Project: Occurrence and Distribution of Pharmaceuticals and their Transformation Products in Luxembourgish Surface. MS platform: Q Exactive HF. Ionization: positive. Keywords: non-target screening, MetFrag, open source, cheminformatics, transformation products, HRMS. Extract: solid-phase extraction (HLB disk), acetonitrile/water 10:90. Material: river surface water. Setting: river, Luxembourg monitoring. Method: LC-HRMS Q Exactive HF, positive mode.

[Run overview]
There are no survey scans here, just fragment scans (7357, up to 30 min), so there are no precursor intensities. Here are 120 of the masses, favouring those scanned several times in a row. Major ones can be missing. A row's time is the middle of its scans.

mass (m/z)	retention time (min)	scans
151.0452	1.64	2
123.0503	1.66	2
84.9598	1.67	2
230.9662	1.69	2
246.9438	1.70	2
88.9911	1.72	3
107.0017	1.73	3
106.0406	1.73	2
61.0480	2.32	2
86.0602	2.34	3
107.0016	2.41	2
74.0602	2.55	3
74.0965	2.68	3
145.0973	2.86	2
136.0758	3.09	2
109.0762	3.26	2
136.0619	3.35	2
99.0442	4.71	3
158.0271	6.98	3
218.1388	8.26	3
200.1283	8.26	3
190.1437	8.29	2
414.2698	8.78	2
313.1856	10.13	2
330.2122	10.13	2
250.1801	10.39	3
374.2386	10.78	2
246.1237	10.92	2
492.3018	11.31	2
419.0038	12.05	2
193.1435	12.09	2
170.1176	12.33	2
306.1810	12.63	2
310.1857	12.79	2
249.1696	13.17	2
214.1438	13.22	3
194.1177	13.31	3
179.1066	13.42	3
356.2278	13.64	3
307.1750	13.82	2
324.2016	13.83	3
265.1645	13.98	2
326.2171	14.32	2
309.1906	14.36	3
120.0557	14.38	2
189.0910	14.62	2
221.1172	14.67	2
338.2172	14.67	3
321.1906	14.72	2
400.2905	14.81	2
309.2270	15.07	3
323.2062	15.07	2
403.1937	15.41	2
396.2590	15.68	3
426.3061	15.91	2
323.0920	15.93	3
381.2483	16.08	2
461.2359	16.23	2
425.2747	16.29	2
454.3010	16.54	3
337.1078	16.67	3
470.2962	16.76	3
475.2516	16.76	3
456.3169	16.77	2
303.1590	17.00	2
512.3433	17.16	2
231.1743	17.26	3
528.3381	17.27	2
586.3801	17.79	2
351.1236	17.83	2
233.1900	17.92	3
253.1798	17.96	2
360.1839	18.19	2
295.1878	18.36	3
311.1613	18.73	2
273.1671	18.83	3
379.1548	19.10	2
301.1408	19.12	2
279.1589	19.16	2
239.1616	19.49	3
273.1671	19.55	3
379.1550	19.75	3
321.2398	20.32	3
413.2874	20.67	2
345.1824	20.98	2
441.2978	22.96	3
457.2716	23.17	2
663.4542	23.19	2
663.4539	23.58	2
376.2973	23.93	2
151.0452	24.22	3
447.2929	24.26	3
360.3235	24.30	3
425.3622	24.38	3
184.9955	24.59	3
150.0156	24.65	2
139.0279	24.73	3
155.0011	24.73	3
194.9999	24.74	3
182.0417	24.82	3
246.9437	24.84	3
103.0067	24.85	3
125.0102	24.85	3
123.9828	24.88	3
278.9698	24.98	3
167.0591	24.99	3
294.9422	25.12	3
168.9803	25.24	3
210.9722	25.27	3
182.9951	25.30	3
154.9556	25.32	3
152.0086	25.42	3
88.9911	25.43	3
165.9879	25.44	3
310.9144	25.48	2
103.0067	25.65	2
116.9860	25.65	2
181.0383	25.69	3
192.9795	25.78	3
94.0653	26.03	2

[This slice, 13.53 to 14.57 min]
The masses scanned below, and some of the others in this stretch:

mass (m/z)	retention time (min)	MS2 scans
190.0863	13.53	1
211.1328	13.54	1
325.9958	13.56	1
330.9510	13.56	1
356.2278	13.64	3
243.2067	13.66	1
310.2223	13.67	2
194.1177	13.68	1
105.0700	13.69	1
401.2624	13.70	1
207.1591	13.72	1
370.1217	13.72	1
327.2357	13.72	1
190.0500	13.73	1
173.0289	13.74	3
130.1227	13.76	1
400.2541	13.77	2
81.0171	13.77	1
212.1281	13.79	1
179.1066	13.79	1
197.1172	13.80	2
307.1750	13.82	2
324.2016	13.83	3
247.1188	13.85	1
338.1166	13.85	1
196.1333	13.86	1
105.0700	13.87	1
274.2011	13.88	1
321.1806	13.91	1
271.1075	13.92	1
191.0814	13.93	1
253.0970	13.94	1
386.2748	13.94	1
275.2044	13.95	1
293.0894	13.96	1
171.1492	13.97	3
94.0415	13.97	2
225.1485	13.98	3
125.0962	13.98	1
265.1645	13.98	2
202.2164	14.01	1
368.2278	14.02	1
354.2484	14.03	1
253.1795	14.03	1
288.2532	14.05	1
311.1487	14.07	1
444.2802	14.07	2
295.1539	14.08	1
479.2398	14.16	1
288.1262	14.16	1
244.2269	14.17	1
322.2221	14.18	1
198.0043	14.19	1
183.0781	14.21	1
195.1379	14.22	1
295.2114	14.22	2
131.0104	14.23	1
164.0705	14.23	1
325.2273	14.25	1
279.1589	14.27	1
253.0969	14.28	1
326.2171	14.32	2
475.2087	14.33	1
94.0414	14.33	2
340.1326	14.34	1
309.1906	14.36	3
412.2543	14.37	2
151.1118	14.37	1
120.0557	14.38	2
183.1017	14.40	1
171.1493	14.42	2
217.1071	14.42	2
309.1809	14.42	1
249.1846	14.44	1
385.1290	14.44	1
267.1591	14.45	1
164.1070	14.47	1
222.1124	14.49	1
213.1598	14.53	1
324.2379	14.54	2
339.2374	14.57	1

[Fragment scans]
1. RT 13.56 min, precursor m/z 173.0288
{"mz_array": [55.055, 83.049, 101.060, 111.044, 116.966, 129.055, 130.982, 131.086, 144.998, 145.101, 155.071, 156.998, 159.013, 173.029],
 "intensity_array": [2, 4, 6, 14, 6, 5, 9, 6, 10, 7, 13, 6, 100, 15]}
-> By mass alone: 111.044 C6H7O2+, 101.060 C5H9O2+. No formula scored well. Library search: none.

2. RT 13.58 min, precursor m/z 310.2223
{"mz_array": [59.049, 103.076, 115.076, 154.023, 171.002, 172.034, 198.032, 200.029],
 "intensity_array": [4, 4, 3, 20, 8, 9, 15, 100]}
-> C14H32NO6+; most likely C14H28O6 as [M+NH4]+. No structure assigned. Much of the strong signal is not assigned to this ion.

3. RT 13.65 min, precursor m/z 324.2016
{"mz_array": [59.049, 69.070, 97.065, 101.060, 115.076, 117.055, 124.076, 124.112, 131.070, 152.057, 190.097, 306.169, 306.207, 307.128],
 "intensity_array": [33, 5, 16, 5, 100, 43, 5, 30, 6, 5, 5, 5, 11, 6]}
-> Tentative composition C14H30NO7+. A better scan would help confirm this.
Peaks:
59.049 C3H7O+
69.070 C5H9+
97.065 C6H9O+
101.060 C5H9O2+
115.076 C6H11O2+
117.055 C5H9O3+
131.070 C6H11O3+
152.057 C4H10NO5+

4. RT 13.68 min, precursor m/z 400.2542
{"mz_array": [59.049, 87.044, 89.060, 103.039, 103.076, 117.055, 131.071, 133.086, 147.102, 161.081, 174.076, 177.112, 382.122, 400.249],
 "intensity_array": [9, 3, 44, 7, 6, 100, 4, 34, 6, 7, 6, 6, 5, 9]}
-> C17H38NO9+; most likely C17H34O9 as [M+NH4]+. No structure assigned. Likely class: Carboxylic acids and derivatives.
Peaks:
59.049 C3H7O+
89.060 C4H9O2+
103.039 C4H7O3+
103.076 C5H11O2+
117.055 C5H9O3+
131.071 C6H11O3+
133.086 C6H13O3+
147.102 C7H15O3+
161.081 C7H13O4+
174.076 C7H12NO4+
177.112 C8H17O4+
Chance of each structure for C17H34O9 [M+NH4]+:
CCOCCOCCOCCOCCOCCOCCOCC(=O)OC: 50%
CCOC(=O)CCOCCOCCOCCOCCOCCOCCO: 14%
none of these: 36%

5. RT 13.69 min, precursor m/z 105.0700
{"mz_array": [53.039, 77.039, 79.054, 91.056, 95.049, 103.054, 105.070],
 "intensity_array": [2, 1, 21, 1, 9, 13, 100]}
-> Composition C8H9+; not identified further.

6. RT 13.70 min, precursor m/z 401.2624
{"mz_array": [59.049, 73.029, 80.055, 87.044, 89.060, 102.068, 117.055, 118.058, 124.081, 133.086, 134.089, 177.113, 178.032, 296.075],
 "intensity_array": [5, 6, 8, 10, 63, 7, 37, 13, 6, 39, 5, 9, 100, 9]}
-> By mass alone: 133.086 C6H13O3+, 117.055 C5H9O3+, 89.060 C4H9O2+, 87.044 C4H7O2+, 73.029 C3H5O2+. Often a marker: 133.086 (polyethylene glycol unit), 89.060 (polyethylene glycol unit); isomers are possible. No formula scored well. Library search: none.

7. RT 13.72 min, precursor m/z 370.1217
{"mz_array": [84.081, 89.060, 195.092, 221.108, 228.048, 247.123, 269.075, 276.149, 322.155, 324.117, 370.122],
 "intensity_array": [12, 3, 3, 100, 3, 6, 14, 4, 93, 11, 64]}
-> C19H20N3O3S+; most likely C19H19N3O3S as [M+H]+. No structure assigned.
Peaks:
84.081 C5H10N+
221.108 C15H13N2+
247.123 C17H15N2+
269.075 C15H13N2OS+
322.155 C19H20N3O2+ (loss of OS)
324.117 C18H18N3OS+ (loss of CH2O2)
370.122 C19H20N3O3S+ precursor
Chance of each structure for C19H19N3O3S [M+H]+:
O=C(O)CN1CCN(C2=Nc3ccccc3S(=O)c3ccccc32)CC1 (in silico): 22%
none of these: 78%

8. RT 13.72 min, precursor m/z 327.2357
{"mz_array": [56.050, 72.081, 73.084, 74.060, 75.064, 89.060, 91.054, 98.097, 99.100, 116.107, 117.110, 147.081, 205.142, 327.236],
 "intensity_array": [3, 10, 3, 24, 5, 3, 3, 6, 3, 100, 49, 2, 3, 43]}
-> [M+H]+ of C18H31NO4, probably Bisoprolol, CC(C)NCC(O)COc1ccc(COCCOC(C)C)cc1. The selected precursor is its M+1 isotope peak.

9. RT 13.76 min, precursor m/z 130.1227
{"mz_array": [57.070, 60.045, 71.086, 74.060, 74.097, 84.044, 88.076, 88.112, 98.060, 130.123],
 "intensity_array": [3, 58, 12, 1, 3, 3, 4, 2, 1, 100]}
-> C7H16NO+; most likely C7H15NO as [M+H]+. No structure assigned.
Peaks:
57.070 C4H9+ (loss of C3H7NO)
60.045 C2H6NO+ (loss of C5H10)
71.086 C5H11+ (loss of C2H5NO)
74.097 C4H12N+ (loss of C3H4O)
88.076 C4H10NO+ (loss of C3H6)
130.123 C7H16NO+ precursor
Chance of each structure for C7H15NO [M+H]+:
N-pentylacetamide, CCCCCNC(C)=O: 7%
N-(3-Methylbutyl)acetamide, CC(=O)NCCC(C)C: 4%
none of these: 89%

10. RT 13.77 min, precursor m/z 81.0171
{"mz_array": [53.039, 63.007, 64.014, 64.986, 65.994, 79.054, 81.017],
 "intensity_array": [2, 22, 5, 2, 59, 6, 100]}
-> Losses from the precursor: H2O to 63.007. No formula scored well. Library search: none.

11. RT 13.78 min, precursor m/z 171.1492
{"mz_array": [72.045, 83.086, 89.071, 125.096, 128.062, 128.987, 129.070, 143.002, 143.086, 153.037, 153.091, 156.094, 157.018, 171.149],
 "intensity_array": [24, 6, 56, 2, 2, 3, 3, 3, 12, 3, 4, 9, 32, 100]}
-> Tentatively 3-Cyclohexyl-1,1-dimethylurea, CN(C)C(=O)NC1CCCCC1 or a related isomer (C9H18N2O, [M+H]+).
Peaks:
72.045 C3H6NO+ (loss of C6H13N)
83.086 C6H11+ (loss of C3H8N2O)
89.071 C3H9N2O+ (loss of C6H10)
171.149 C9H19N2O+ precursor
Chance of each structure for C9H18N2O [M+H]+:
3-Cyclohexyl-1,1-dimethylurea, CN(C)C(=O)NC1CCCCC1: 28%
none of these: 72%

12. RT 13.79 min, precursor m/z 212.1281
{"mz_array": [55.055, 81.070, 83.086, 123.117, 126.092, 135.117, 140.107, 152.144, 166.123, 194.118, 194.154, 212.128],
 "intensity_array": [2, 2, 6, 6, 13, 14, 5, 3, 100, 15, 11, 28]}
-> Composition C11H18NO3+; not identified further.
Peaks:
83.086 C6H11+
123.117 C9H15+ (loss of C2H3NO3)
126.092 C7H12NO+ (loss of C4H6O2)
135.117 C10H15+ (loss of CH3NO3)
140.107 C8H14NO+ (loss of C3H4O2)
166.123 C10H16NO+ (loss of CH2O2)
194.118 C11H16NO2+ (loss of H2O)
212.128 C11H18NO3+ precursor

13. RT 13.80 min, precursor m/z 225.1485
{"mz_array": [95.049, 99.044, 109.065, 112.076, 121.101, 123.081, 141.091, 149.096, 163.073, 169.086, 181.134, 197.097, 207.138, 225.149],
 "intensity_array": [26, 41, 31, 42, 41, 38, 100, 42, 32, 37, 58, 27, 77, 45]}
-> C13H21O3+; most likely C13H20O3 as [M+H]+. No structure assigned.
Peaks:
95.049 C6H7O+
99.044 C5H7O2+
109.065 C7H9O+
121.101 C9H13+
123.081 C8H11O+
141.091 C8H13O2+ (loss of C5H8O)
149.096 C10H13O+ (loss of C3H8O2)
169.086 C9H13O3+ (loss of C4H8)
207.138 C13H19O2+ (loss of H2O)
225.149 C13H21O3+ precursor

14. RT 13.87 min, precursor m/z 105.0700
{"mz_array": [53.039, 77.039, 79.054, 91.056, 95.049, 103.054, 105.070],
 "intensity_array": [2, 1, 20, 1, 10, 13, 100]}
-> Composition C8H9+; not identified further.

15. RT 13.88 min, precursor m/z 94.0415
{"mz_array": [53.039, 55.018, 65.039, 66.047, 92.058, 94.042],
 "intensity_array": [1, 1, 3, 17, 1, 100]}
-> Losses from the precursor: CO to 66.047. By mass alone: 65.039 C5H5+, 53.039 C4H5+. No formula scored well. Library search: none.

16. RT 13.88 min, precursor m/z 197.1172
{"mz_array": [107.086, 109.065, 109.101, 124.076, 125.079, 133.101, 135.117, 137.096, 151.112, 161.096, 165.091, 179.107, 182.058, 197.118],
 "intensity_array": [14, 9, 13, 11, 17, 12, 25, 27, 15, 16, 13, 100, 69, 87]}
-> Tentatively Loliolide, CC1(C)CC(O)CC2(C)OC(=O)C=C12 (C11H16O3, [M+H]+).
Peaks:
107.086 C8H11+ (loss of C3H6O3)
109.065 C7H9O+ (loss of C4H8O2)
109.101 C8H13+ (loss of C3H4O3)
133.101 C10H13+ (loss of CH2O2 + H2O)
135.117 C10H15+ (loss of CH2O3)
137.096 C9H13O+ (loss of C2H4O2)
151.112 C10H15O+ (loss of CH2O2)
161.096 C11H13O+ (loss of 2 H2O)
165.091 C10H13O2+ (loss of CH4O)
179.107 C11H15O2+ (loss of H2O)
197.118 C11H17O3+ precursor
Chance of each structure for C11H16O3 [M+H]+:
Loliolide, CC1(C)CC(O)CC2(C)OC(=O)C=C12: 66%
none of these: 34%

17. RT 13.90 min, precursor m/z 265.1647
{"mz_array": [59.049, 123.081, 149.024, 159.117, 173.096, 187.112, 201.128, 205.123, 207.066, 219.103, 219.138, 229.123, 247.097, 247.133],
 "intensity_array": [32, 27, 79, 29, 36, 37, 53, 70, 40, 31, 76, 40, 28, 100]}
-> Tentative composition C12H25O6+. The call may need more than this one scan.

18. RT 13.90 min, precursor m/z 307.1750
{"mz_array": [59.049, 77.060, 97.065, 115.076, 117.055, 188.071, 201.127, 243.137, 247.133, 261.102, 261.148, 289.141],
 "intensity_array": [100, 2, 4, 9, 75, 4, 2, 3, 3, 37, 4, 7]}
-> Tentative composition C14H27O7+. May be an in-source fragment.
Peaks:
59.049 C3H7O+
115.076 C6H11O2+
117.055 C5H9O3+

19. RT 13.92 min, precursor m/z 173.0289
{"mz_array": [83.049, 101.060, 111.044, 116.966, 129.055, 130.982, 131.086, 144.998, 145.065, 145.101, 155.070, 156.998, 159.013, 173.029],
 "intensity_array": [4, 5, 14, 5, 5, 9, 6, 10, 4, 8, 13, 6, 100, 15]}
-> No formula scored well. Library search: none.

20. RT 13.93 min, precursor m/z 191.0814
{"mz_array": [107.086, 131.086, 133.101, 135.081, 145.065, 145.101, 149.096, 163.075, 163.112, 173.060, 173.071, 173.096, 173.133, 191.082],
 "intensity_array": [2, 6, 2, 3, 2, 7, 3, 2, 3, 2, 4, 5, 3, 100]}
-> Tentative composition C10H11N2O2+.

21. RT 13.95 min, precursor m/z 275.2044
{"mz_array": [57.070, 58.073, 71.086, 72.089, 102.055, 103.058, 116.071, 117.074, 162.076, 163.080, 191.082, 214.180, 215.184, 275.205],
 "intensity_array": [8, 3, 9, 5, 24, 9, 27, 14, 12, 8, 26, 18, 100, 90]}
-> Tentative composition C14H28NO4+. The selected precursor is its M+1 isotope peak.

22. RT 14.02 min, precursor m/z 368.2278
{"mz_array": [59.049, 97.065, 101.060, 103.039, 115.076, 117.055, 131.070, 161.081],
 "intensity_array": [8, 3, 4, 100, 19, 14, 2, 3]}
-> C16H34NO8+; most likely C16H30O8 as [M+NH4]+. No structure assigned.
Peaks:
59.049 C3H7O+
103.039 C4H7O3+
115.076 C6H11O2+
117.055 C5H9O3+

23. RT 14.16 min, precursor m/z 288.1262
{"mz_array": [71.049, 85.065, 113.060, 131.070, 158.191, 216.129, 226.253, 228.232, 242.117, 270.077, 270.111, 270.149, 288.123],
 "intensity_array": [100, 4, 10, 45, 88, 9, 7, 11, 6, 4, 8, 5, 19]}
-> By mass alone: 131.070 C6H11O3+, 113.060 C6H9O2+, 71.049 C4H7O+. No formula scored well. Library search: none.

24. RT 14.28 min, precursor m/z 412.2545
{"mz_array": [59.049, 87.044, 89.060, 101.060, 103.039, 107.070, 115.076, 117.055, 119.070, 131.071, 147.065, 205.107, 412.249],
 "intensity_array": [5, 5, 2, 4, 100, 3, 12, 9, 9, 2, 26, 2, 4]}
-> C18H38NO9+; most likely C18H34O9 as [M+NH4]+. No structure assigned.
Peaks:
59.049 C3H7O+
87.044 C4H7O2+
101.060 C5H9O2+
103.039 C4H7O3+
115.076 C6H11O2+
117.055 C5H9O3+
119.070 C5H11O3+
147.065 C6H11O4+
Chance of each structure for C18H34O9 [M+NH4]+:
CCOC(=O)COCCOCCOCCOCCOCC(=O)OC(C)(C)C: 16%
CC(C)(C)OOC(=O)COCCOCCOCCOCC(=O)OC(C)(C)C (in silico): 6%
none of these: 78%

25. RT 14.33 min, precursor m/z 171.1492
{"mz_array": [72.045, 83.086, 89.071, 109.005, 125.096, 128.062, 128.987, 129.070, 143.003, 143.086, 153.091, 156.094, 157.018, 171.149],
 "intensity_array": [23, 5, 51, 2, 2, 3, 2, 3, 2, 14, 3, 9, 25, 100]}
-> Tentatively 3-Cyclohexyl-1,1-dimethylurea, CN(C)C(=O)NC1CCCCC1 or a related isomer (C9H18N2O, [M+H]+).
Peaks:
72.045 C3H6NO+ (loss of C6H13N)
83.086 C6H11+ (loss of C3H8N2O)
89.071 C3H9N2O+ (loss of C6H10)
171.149 C9H19N2O+ precursor
Chance of each structure for C9H18N2O [M+H]+:
3-Cyclohexyl-1,1-dimethylurea, CN(C)C(=O)NC1CCCCC1: 28%
none of these: 72%

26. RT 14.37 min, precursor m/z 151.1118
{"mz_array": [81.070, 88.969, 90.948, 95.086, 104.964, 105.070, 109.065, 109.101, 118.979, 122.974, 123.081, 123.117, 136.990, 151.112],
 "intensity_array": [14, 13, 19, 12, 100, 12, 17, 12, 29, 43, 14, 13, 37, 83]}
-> Tentative composition C10H15O+.

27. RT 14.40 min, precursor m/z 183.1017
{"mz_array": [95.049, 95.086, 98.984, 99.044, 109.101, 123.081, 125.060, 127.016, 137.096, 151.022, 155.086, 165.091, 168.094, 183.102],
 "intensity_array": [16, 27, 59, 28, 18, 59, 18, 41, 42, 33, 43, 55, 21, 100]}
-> C10H15O3+; most likely C10H14O3 as [M+H]+. No structure assigned.
Peaks:
95.049 C6H7O+ (loss of C4H8O2)
95.086 C7H11+ (loss of C3H4O3)
99.044 C5H7O2+ (loss of C5H8O)
109.101 C8H13+ (loss of C2H2O3)
123.081 C8H11O+ (loss of C2H4O2)
125.060 C7H9O2+ (loss of C3H6O)
137.096 C9H13O+ (loss of CH2O2)
165.091 C10H13O2+ (loss of H2O)
183.102 C10H15O3+ precursor

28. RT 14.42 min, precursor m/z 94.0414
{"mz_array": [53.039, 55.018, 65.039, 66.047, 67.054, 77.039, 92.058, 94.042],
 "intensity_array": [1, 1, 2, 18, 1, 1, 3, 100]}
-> Losses from the precursor: CO to 66.047. By mass alone: 65.039 C5H5+, 53.039 C4H5+. No formula scored well. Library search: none.

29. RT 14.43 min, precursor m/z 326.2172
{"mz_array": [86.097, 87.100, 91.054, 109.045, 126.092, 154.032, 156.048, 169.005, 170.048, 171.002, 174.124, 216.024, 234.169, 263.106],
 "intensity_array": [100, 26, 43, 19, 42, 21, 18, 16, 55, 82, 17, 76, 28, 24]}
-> By mass alone: 174.124 C7H16N3O2+, 126.092 C7H12NO+, 91.054 C7H7+, 86.097 C5H12N+. Often a marker: 91.054 (benzyl or tropylium), 86.097 (leucine or isoleucine immonium); isomers are possible. No formula scored well. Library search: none.

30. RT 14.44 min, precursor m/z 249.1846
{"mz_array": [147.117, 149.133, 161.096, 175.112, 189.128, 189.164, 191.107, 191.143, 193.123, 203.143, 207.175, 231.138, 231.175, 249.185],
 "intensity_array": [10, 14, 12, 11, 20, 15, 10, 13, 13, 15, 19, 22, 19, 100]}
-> Composition C16H25O2+; not identified further.
Peaks:
147.117 C11H15+
149.133 C11H17+
161.096 C11H13O+ (loss of C5H12O)
175.112 C12H15O+ (loss of C4H10O)
189.128 C13H17O+ (loss of C3H8O)
189.164 C14H21+ (loss of C2H4O2)
191.107 C12H15O2+ (loss of C4H10)
191.143 C13H19O+ (loss of C3H6O)
193.123 C12H17O2+ (loss of C4H8)
203.143 C14H19O+ (loss of C2H6O)
207.175 C14H23O+ (loss of C2H2O)
231.175 C16H23O+ (loss of H2O)
249.185 C16H25O2+ precursor

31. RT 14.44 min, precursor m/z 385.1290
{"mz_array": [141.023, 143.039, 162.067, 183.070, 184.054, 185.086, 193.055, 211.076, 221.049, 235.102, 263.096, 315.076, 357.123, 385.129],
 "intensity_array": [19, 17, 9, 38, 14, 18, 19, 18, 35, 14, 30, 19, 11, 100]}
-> C14H21N6O5S+; most likely C14H20N6O5S as [M+H]+. No structure assigned.
Peaks:
141.023 C4H5N4S+
143.039 C4H7N4S+
162.067 C8H8N3O+
183.070 C7H11N4S+
184.054 C7H10N3OS+
185.086 C7H13N4S+
193.055 C8H9N4S+
221.049 C9H9N4OS+
235.102 C11H15N4S+
315.076 C11H15N4O5S+ (loss of C3H6N2)
385.129 C14H21N6O5S+ precursor
Chance of each structure for C14H20N6O5S [M+H]+:
CCCSc1nc(N)c2nnn(C3CC(OCC(=O)O)C(O)C3O)c2n1 (in silico): 18%
none of these: 82%

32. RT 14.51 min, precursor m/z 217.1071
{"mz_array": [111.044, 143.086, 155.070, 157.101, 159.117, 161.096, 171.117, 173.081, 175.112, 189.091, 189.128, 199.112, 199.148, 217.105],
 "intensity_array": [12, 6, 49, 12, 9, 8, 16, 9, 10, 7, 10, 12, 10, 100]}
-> By mass alone: 155.070 C8H11O3+, 111.044 C6H7O2+. No formula scored well. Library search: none.

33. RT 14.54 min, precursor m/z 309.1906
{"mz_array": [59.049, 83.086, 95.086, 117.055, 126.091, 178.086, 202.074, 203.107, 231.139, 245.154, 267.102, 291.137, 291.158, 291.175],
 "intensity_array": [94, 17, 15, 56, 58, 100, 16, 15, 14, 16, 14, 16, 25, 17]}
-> Tentative composition C14H29O7+. A better scan would help confirm this.

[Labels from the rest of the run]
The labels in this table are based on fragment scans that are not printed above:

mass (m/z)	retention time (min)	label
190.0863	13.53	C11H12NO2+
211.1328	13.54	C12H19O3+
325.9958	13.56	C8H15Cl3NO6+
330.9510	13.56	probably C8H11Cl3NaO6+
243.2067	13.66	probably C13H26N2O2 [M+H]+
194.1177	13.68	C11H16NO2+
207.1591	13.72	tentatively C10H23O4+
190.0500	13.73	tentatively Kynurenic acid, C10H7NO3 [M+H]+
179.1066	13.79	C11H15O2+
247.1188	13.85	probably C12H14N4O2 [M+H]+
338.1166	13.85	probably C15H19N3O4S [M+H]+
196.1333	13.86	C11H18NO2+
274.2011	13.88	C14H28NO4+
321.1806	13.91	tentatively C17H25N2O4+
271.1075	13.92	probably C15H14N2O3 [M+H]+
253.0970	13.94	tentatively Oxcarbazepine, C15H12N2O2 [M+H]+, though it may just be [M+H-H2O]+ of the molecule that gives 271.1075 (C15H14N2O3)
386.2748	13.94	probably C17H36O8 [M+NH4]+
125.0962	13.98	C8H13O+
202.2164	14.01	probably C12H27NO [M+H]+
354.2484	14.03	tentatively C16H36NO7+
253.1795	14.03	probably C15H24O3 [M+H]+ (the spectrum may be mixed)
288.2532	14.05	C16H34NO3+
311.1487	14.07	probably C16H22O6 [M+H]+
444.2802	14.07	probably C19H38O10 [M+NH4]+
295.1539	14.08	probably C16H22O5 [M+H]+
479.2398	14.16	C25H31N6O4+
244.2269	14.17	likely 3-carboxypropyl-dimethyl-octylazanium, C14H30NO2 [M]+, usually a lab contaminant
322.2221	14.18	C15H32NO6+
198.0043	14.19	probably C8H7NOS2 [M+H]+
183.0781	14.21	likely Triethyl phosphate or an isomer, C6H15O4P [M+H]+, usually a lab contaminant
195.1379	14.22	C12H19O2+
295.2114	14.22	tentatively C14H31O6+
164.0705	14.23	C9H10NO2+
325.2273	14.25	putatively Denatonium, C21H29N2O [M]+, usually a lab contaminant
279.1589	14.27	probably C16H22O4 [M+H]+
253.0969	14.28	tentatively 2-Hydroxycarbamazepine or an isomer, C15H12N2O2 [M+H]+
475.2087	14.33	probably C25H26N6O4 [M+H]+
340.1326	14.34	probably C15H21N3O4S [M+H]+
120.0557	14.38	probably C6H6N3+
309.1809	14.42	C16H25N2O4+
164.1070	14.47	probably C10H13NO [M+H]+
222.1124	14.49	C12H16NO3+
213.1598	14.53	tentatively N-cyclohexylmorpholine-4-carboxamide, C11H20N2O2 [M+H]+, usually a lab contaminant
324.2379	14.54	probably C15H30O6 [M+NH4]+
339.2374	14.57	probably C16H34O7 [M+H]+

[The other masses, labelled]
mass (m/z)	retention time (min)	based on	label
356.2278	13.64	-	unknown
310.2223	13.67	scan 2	probably C14H28O6 [M+NH4]+ (the spectrum may be mixed)
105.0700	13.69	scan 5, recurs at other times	probably C8H9+ (perhaps background, or a peak's tail)
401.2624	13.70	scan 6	unknown
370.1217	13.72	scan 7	probably C19H19N3O3S [M+H]+
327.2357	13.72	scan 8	perhaps an isotope peak of C18H32NO4+
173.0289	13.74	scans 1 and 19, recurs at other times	unknown (perhaps background, or a peak's tail)
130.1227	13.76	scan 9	probably C7H15NO [M+H]+
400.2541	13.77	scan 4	probably C17H34O9 [M+NH4]+
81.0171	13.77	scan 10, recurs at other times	unknown (perhaps background, or a peak's tail)
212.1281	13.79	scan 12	C11H18NO3+
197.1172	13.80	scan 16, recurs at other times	tentatively Loliolide, C11H16O3 [M+H]+ (perhaps background, or a peak's tail)
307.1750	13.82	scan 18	tentatively C14H27O7+
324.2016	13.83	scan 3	tentatively C14H30NO7+
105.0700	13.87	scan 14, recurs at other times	probably C8H9+ (perhaps background, or a peak's tail)
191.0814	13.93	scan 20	tentatively C10H11N2O2+
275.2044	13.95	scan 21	perhaps an isotope peak of C14H28NO4+
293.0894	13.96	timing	probably [M+Na]+ of the molecule that gives 271.1075 (C15H14N2O3)
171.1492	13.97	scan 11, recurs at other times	tentatively 3-Cyclohexyl-1,1-dimethylurea or an isomer, C9H18N2O [M+H]+ (perhaps background, or a peak's tail)
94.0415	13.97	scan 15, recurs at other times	unknown (perhaps background, or a peak's tail)
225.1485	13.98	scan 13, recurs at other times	probably C13H20O3 [M+H]+ (perhaps background, or a peak's tail)
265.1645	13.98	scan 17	tentatively C12H25O6+
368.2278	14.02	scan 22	probably C16H30O8 [M+NH4]+
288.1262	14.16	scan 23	unknown
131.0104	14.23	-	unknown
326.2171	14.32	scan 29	unknown
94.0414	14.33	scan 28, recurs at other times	unknown (perhaps background, or a peak's tail)
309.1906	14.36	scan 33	tentatively C14H29O7+
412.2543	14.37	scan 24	probably C18H34O9 [M+NH4]+
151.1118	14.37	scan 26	tentatively C10H15O+
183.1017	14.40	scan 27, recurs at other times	probably C10H14O3 [M+H]+ (perhaps background, or a peak's tail)
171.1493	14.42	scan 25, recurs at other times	tentatively 3-Cyclohexyl-1,1-dimethylurea or an isomer, C9H18N2O [M+H]+ (perhaps background, or a peak's tail)
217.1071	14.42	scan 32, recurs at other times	unknown (perhaps background, or a peak's tail)
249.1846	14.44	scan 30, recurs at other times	C16H25O2+ (perhaps background, or a peak's tail)
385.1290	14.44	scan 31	probably C14H20N6O5S [M+H]+
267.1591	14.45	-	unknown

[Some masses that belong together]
- At 13.92 min, 2 masses probably come from one molecule, C15H14N2O3: 271.1075 [M+H]+ and 293.0894 [M+Na]+.